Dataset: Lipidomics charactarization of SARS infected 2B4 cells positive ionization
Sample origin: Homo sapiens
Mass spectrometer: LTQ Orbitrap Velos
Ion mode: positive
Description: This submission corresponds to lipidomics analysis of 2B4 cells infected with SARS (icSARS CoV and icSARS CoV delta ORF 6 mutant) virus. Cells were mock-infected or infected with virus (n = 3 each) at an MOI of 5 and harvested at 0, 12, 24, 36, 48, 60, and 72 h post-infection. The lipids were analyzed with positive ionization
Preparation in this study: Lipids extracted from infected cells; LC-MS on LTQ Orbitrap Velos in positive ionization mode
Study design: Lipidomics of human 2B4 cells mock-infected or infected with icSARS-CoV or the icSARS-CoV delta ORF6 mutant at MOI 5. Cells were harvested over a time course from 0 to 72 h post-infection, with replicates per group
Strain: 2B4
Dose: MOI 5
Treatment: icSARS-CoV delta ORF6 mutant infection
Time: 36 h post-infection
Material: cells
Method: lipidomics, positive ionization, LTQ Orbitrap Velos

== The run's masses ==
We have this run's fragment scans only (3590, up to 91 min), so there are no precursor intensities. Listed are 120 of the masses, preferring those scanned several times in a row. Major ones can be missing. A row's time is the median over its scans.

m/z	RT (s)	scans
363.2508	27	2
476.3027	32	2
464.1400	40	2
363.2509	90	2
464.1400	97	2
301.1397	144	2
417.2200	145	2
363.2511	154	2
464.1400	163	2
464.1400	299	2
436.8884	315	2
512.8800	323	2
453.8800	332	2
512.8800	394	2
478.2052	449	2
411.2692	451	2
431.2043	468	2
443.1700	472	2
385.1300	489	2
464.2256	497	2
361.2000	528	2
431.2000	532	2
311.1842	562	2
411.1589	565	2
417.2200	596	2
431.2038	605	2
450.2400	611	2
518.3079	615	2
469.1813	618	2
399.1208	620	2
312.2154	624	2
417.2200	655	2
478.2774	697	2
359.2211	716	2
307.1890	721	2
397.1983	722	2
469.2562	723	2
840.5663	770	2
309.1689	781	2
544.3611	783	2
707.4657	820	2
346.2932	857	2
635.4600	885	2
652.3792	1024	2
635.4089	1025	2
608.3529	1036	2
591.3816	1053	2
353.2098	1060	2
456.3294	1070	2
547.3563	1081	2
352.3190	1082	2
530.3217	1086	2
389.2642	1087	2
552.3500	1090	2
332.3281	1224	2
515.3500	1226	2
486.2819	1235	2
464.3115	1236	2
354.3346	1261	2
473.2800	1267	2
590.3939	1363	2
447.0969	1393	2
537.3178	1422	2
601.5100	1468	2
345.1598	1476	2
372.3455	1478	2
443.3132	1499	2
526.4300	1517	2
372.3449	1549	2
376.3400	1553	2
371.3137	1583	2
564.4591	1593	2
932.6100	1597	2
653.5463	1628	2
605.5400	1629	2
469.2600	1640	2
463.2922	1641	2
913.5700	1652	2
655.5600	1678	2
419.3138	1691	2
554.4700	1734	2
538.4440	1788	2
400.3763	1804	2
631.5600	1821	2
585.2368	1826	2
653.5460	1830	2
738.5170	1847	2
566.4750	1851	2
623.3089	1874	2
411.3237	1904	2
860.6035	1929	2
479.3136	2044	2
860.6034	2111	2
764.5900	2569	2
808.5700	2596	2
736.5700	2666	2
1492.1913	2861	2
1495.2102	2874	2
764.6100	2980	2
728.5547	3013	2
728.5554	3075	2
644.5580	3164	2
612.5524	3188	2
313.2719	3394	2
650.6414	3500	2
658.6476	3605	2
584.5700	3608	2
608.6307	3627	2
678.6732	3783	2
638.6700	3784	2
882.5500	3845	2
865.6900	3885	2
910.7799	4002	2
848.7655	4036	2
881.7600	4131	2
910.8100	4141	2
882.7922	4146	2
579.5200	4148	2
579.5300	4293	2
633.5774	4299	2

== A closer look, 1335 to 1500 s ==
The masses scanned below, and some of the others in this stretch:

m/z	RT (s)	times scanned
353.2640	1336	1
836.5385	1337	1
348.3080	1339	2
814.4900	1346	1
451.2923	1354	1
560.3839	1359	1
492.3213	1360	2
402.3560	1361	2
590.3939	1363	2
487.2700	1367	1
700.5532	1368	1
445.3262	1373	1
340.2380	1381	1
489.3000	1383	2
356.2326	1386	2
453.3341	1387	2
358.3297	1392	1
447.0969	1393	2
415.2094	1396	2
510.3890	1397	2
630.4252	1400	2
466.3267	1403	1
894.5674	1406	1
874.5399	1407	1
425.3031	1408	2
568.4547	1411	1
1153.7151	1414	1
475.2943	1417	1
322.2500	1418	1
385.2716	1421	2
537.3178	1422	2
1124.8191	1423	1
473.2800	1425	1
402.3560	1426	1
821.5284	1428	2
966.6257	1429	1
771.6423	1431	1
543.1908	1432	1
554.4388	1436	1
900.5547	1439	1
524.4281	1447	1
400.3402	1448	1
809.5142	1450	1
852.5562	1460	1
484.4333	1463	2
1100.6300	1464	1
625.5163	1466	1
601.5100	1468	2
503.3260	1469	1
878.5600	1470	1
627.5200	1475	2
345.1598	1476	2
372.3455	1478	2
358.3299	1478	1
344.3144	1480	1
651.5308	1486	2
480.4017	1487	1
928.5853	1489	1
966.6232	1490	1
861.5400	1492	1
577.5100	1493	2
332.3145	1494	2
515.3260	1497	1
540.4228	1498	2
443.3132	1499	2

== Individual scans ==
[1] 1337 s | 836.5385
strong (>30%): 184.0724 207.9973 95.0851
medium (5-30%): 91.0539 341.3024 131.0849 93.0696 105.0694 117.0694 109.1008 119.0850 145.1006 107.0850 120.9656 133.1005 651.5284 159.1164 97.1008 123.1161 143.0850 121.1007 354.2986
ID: [M+H]+ of PS 40:6, C46H78NO10P. Confidence 0.97.
Fragment ions:
- m/z 91.0539 C7H7+
- m/z 93.0696 C7H9+
- m/z 95.0851 C7H11+
- m/z 97.1008 C7H13+
- m/z 105.0694 C8H9+
- m/z 107.0850 C8H11+
- m/z 109.1008 C8H13+
- m/z 117.0694 C9H9+
- m/z 119.0850 C9H11+
- m/z 121.1007 C9H13+
- m/z 123.1161 C9H15+
- m/z 131.0849 C10H11+
- m/z 133.1005 C10H13+
- m/z 143.0850 C11H11+
- m/z 145.1006 C11H13+
- m/z 159.1164 C12H15+
- m/z 184.0724 C5H15NO4P+
- m/z 341.3024 C21H41O3+
- m/z 354.2986 C21H40NO3+

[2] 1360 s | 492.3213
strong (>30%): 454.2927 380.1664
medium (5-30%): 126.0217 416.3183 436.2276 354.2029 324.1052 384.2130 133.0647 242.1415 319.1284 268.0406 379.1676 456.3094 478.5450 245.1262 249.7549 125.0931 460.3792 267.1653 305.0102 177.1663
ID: Best ion formula, uncertain: C28H47NO4P+. This ion alone may not settle the call. Much of the strong signal is not assigned to this ion.

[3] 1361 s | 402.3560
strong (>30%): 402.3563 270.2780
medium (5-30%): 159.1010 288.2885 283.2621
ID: Best ion formula, uncertain: C23H48NO4+. Confidence 0.72.
Fragment ions:
- m/z 159.1010 C8H15O3+
- m/z 270.2780 C17H36NO+
- m/z 283.2621 C18H35O2+
- m/z 288.2885 C17H38NO2+
- m/z 402.3563 C23H48NO4+ (precursor)

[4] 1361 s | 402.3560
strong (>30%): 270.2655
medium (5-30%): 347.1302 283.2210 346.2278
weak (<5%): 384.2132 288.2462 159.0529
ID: Best ion formula, uncertain: C23H48NO4+. A better scan would help confirm this.

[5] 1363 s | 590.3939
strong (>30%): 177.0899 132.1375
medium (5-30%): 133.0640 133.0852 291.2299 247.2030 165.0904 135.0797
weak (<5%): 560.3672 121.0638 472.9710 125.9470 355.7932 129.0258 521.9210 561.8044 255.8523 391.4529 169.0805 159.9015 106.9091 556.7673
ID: Low-mass fragments fit 135.0797 C9H11O+, 133.0852 C6H13O3+, 132.1375 C7H18NO+.

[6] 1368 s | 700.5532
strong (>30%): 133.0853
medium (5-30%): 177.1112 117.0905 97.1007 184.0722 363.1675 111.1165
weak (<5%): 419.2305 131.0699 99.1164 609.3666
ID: C36H78NO11+; most likely C36H74O11 as [M+NH4]+. No structure assigned. Confidence 0.98.
Fragment ions:
- m/z 97.1007 C7H13+
- m/z 111.1165 C8H15+
- m/z 117.0905 C6H13O2+
- m/z 133.0853 C6H13O3+
- m/z 177.1112 C8H17O4+
Structure candidates for C36H74O11 [M+NH4]+, most likely first:
- CCCCCCCCCCCCCCCCOCCOCCOCCOCCOCCOCCOCCOCCOCCOCCO 0.50
- other 0.50

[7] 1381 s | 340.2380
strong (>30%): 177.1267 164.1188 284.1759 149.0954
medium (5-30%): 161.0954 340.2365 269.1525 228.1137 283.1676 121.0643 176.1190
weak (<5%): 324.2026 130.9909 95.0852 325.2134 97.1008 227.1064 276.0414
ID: [M]+ of 2,2`-Methylenebis(6-tert-butyl-p-cresol) (C23H32O2); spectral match. Cc1cc(Cc2cc(C)cc(C(C)(C)C)c2O)c(O)c(C(C)(C)C)c1.
Fragment ions:
- m/z 121.0643 C8H9O+
- m/z 149.0954 C10H13O+
- m/z 161.0954 C11H13O+
- m/z 164.1188 C11H16O+•
- m/z 177.1267 C12H17O+ (piece *Cc1cc(C)cc(C(C)(C)C)c1O)
- m/z 227.1064 C15H15O2+
- m/z 228.1137 C15H16O2+•
- m/z 269.1525 C18H21O2+ (C5H11 lost)
- m/z 283.1676 C19H23O2+ (piece *c1cc(C)cc(Cc2cc(C)cc(C(C)(C)C)c2O)c1O)
- m/z 284.1759 C19H24O2+•
- m/z 325.2134 C22H29O2+ (CH3 lost)
- m/z 340.2365 C23H32O2+ (precursor)

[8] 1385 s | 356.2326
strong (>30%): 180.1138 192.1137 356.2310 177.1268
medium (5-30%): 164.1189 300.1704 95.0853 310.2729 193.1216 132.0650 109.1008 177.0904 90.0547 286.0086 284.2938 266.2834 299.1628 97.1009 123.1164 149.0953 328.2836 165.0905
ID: Mass differences fit C4H8 to 300.1704. Low-mass fragments fit 149.0953 C10H13O+, 132.0650 C5H10NO3+, 123.1164 C9H15+, 109.1008 C8H13+, 97.1009 C7H13+, 95.0853 C7H11+, 90.0547 C3H8NO2+.

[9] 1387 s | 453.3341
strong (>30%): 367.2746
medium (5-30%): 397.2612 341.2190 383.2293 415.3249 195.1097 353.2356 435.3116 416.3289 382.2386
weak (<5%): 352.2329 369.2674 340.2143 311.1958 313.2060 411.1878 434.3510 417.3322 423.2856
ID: Best ion formula, uncertain: C30H45O3+. A better scan would help confirm this. Much of the strong signal is not assigned to this ion.

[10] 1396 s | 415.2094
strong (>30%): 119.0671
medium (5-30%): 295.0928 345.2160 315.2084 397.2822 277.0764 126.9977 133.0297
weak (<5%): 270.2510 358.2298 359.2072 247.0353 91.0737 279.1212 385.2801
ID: Best ion formula, uncertain: C24H31O6+. A better scan would help confirm this. Much of the strong signal is not assigned to this ion.

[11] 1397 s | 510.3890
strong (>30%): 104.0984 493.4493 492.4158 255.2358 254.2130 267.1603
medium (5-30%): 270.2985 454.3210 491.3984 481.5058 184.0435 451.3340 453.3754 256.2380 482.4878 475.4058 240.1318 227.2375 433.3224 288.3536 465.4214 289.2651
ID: Best ion formula, uncertain: C26H57NO6P+.

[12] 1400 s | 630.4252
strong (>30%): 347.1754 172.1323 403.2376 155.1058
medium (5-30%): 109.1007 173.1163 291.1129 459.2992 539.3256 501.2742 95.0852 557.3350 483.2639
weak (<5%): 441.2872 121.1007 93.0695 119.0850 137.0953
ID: Best ion formula, uncertain: C37H61NO5P+. Confidence 0.66.
Fragment ions:
- m/z 95.0852 C7H11+
- m/z 109.1007 C8H13+
- m/z 155.1058 C9H15O2+
- m/z 172.1323 C9H18NO2+
- m/z 291.1129 C16H20O3P+
- m/z 347.1754 C20H28O3P+
- m/z 403.2376 C24H36O3P+
- m/z 459.2992 C28H44O3P+
- m/z 501.2742 C29H42O5P+
- m/z 557.3350 C33H50O5P+ (C4H11N lost)

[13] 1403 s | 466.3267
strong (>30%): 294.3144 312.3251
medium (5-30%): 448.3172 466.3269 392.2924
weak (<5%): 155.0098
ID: C23H49NO6P+; most likely C23H48NO6P as [M+H]+. No structure assigned. Confidence 0.98.
Fragment ions:
- m/z 294.3144 C20H40N+
- m/z 312.3251 C20H42NO+
- m/z 448.3172 C23H47NO5P+ (H2O lost)
- m/z 466.3269 C23H49NO6P+ (precursor)

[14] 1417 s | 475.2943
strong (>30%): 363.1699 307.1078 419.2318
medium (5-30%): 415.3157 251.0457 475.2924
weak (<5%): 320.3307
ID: C28H44O4P+; most likely C28H43O4P as [M+H]+. No structure assigned. Confidence 0.98.
Fragment ions:
- m/z 251.0457 C12H12O4P+
- m/z 307.1078 C16H20O4P+
- m/z 363.1699 C20H28O4P+
- m/z 419.2318 C24H36O4P+ (C4H8 lost)
- m/z 475.2924 C28H44O4P+ (precursor)
Structure candidates for C28H43O4P [M+H]+, most likely first:
- bis(2,4-ditert-butylphenyl) hydrogen phosphate, CC(C)(C)c1ccc(OP(=O)(O)Oc2ccc(C(C)(C)C)cc2C(C)(C)C)c(C(C)(C)C)c1 0.35
- other 0.65

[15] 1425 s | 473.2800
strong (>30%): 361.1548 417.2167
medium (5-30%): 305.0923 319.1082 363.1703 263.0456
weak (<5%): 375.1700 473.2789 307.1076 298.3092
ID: C28H42O4P+; most likely C28H41O4P as [M+H]+. No structure assigned. Confidence 0.92.
Fragment ions:
- m/z 263.0456 C13H12O4P+
- m/z 305.0923 C16H18O4P+
- m/z 307.1076 C16H20O4P+
- m/z 319.1082 C17H20O4P+
- m/z 361.1548 C20H26O4P+
- m/z 363.1703 C20H28O4P+
- m/z 375.1700 C21H28O4P+ (C7H14 lost)
- m/z 417.2167 C24H34O4P+ (C4H8 lost)
- m/z 473.2789 C28H42O4P+ (precursor)
Structure candidates for C28H41O4P [M+H]+, most likely first:
- CC(C)(C)c1cc2c(c(C(C)(C)C)c1)OP(=O)(O)Oc1c-2cc(C(C)(C)C)cc1C(C)(C)C 0.49
- CCCc1cc2c(c(C(C)(C)C)c1)OP(=O)(O)Oc1c(cc(CCC)cc1C(C)(C)C)CC2 0.03
- other 0.48

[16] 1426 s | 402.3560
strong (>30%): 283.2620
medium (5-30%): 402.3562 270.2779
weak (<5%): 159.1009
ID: Ion formula C23H48NO4+; adduct and structure open. Confidence 0.93.
Fragment ions:
- m/z 270.2779 C17H36NO+
- m/z 283.2620 C18H35O2+
- m/z 402.3562 C23H48NO4+ (precursor)
Structure candidates for C23H48NO4 [M]+, most likely first:
- 2-hexadecanoyloxyethyl-bis(2-hydroxyethyl)-methylazanium, CCCCCCCCCCCCCCCC(=O)OCC[N+](C)(CCO)CCO 0.14
- other 0.86

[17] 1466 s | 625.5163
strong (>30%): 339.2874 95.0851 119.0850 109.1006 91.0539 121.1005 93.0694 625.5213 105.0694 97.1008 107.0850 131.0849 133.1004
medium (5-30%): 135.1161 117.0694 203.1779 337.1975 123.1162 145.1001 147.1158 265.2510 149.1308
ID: C41H69O4+; most likely C41H70O5 as [M+H-H2O]+. No structure assigned. Confidence 0.98.
Fragment ions:
- m/z 91.0539 C7H7+
- m/z 93.0694 C7H9+
- m/z 95.0851 C7H11+
- m/z 97.1008 C7H13+
- m/z 105.0694 C8H9+
- m/z 107.0850 C8H11+
- m/z 109.1006 C8H13+
- m/z 117.0694 C9H9+
- m/z 119.0850 C9H11+
- m/z 121.1005 C9H13+
- m/z 123.1162 C9H15+
- m/z 131.0849 C10H11+
- m/z 133.1004 C10H13+
- m/z 135.1161 C10H15+
- m/z 145.1001 C11H13+
- m/z 147.1158 C11H15+
- m/z 203.1779 C15H23+
- m/z 265.2510 C18H33O+
- m/z 339.2874 C21H39O3+
- m/z 625.5213 C41H69O4+ (precursor)

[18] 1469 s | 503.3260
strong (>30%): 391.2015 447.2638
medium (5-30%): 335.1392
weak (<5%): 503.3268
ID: C30H48O4P+; most likely C30H47O4P as [M+H]+. No structure assigned. Confidence 0.97.
Fragment ions:
- m/z 335.1392 C18H24O4P+
- m/z 391.2015 C22H32O4P+
- m/z 447.2638 C26H40O4P+ (C4H8 lost)
- m/z 503.3268 C30H48O4P+ (precursor)

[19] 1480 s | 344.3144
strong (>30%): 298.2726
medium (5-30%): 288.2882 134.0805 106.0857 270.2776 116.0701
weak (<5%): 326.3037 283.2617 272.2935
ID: C20H42NO3+; most likely C20H41NO3 as [M+H]+. No structure assigned. Confidence 0.92.
Fragment ions:
- m/z 106.0857 C4H12NO2+
- m/z 116.0701 C5H10NO2+
- m/z 134.0805 C5H12NO3+
- m/z 270.2776 C17H36NO+ (C3H6O2 lost)
- m/z 283.2617 C18H35O2+ (C2H7NO lost)
- m/z 288.2882 C17H38NO2+ (C3H4O lost)
- m/z 298.2726 C18H36NO2+ (C2H6O lost)
- m/z 326.3037 C20H40NO2+ (H2O lost)
Structure candidates for C20H41NO3 [M+H]+, most likely first:
- CCCCCCCCCCCCCCCCNC(C(=O)O)C(C)O 0.17
- other 0.83

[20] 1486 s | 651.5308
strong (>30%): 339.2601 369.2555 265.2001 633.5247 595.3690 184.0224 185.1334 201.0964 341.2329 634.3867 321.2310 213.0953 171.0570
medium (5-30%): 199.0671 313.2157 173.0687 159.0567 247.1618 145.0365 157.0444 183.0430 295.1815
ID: Ion formula C43H71O4+; adduct and structure open. A better scan would help confirm this. Much of the strong signal is not assigned to this ion.

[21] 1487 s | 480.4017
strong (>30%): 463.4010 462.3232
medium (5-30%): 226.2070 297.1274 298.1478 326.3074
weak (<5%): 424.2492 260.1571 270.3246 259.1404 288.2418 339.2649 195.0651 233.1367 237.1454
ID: Best ion formula, uncertain: C29H54NO4+. A better scan would help confirm this. Confidence 0.75.
Fragment ions:
- m/z 463.4010 C29H53NO3+•

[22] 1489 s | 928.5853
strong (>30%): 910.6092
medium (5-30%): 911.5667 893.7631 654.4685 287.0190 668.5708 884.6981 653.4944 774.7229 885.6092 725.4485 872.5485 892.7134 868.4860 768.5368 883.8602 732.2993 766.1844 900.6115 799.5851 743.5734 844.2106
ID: Best ion formula, uncertain: C49H87NO13P+. A better scan would help confirm this.

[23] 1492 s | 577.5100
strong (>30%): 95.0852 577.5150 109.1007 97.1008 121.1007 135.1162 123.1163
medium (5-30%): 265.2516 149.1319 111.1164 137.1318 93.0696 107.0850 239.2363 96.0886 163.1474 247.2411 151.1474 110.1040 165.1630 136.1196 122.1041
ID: Low-mass fragments fit 165.1630 C12H21+, 163.1474 C12H19+, 151.1474 C11H19+, 149.1319 C11H17+, 137.1318 C10H17+, 135.1162 C10H15+, 123.1163 C9H15+, 121.1007 C9H13+, 111.1164 C8H15+, 109.1007 C8H13+, 107.0850 C8H11+, 97.1008 C7H13+, 95.0852 C7H11+, 93.0696 C7H9+.

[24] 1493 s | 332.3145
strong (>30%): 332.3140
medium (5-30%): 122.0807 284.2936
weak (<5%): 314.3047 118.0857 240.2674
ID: Best ion formula, uncertain: C19H42NO3+. Confidence 0.62.
Fragment ions:
- m/z 118.0857 C5H12NO2+
- m/z 122.0807 C4H12NO3+
- m/z 240.2674 C16H34N+ (C3H8O3 lost)
- m/z 284.2936 C18H38NO+ (CH4O2 lost)
- m/z 314.3047 C19H40NO2+ (H2O lost)
- m/z 332.3140 C19H42NO3+ (precursor)

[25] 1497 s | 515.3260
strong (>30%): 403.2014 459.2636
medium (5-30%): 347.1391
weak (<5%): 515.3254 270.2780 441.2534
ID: C31H48O4P+; most likely C31H47O4P as [M+H]+. No structure assigned. Confidence 0.85.
Fragment ions:
- m/z 347.1391 C19H24O4P+
- m/z 403.2014 C23H32O4P+
- m/z 459.2636 C27H40O4P+ (C4H8 lost)
- m/z 515.3254 C31H48O4P+ (precursor)

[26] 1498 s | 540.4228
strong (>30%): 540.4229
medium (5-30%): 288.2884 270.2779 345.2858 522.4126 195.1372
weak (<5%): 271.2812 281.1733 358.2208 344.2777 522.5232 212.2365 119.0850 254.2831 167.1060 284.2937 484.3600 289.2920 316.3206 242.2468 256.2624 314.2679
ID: Best ion formula, uncertain: C31H58NO6+. Confidence 0.78.
Fragment ions:
- m/z 119.0850 C9H11+
- m/z 167.1060 C10H15O2+
- m/z 195.1372 C12H19O2+
- m/z 212.2365 C14H30N+
- m/z 254.2831 C17H36N+
- m/z 270.2779 C17H36NO+
- m/z 281.1733 C16H25O4+
- m/z 284.2937 C18H38NO+
- m/z 288.2884 C17H38NO2+
- m/z 344.2777 C19H38NO4+
- m/z 358.2208 C18H32NO6+
- m/z 484.3600 C27H50NO6+ (C4H8 lost)
- m/z 522.4126 C31H56NO5+ (H2O lost)
- m/z 540.4229 C31H58NO6+ (precursor)

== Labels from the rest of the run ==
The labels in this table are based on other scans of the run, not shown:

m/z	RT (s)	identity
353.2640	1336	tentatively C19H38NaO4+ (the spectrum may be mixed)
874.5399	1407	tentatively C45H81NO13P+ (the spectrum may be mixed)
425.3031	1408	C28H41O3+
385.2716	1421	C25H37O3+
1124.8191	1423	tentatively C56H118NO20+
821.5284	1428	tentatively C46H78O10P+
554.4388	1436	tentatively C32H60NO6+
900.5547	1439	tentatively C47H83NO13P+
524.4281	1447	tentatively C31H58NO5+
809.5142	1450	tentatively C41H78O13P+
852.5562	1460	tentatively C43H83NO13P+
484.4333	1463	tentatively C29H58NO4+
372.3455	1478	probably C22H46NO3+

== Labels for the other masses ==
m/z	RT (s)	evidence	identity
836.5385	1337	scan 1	PS 40:6, C46H78NO10P [M+H]+
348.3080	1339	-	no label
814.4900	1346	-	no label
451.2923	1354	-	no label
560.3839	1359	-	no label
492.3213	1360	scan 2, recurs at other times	tentatively C28H47NO4P+ (the spectrum may be mixed) (perhaps background, or a peak's tail)
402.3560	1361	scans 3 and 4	tentatively C23H48NO4+
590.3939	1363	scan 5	no label
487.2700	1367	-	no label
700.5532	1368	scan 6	probably C36H74O11 [M+NH4]+
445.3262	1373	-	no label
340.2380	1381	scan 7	putatively 2,2`-Methylenebis(6-tert-butyl-p-cresol), C23H32O2 [M]+, usually a lab contaminant
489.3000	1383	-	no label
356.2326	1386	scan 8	no label
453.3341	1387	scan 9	tentatively C30H45O3+ (the spectrum may be mixed)
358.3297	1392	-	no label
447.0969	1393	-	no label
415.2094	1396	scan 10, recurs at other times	tentatively C24H31O6+ (the spectrum may be mixed) (perhaps background, or a peak's tail)
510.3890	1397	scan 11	tentatively C26H57NO6P+
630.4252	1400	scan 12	tentatively C37H61NO5P+
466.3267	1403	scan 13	probably C23H48NO6P [M+H]+
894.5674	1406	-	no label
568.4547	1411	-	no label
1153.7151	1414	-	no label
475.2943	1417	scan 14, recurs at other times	probably C28H43O4P [M+H]+ (perhaps background, or a peak's tail)
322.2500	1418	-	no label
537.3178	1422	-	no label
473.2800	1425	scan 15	probably C28H41O4P [M+H]+
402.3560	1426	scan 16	C23H48NO4+
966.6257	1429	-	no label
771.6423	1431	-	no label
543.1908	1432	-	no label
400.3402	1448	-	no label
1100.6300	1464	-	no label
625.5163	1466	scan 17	probably C41H70O5 [M+H-H2O]+
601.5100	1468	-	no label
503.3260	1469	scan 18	probably C30H47O4P [M+H]+
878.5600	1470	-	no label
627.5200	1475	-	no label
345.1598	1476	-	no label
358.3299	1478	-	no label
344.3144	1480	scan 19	probably C20H41NO3 [M+H]+
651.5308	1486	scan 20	probably C43H71O4+ (the spectrum may be mixed)
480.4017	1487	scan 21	tentatively C29H54NO4+
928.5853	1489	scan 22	tentatively C49H87NO13P+
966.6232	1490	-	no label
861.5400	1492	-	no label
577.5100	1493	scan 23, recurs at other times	no label (perhaps background, or a peak's tail)
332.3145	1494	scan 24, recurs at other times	tentatively C19H42NO3+ (perhaps background, or a peak's tail)
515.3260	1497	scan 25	probably C31H47O4P [M+H]+
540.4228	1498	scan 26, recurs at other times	tentatively C31H58NO6+ (perhaps background, or a peak's tail)
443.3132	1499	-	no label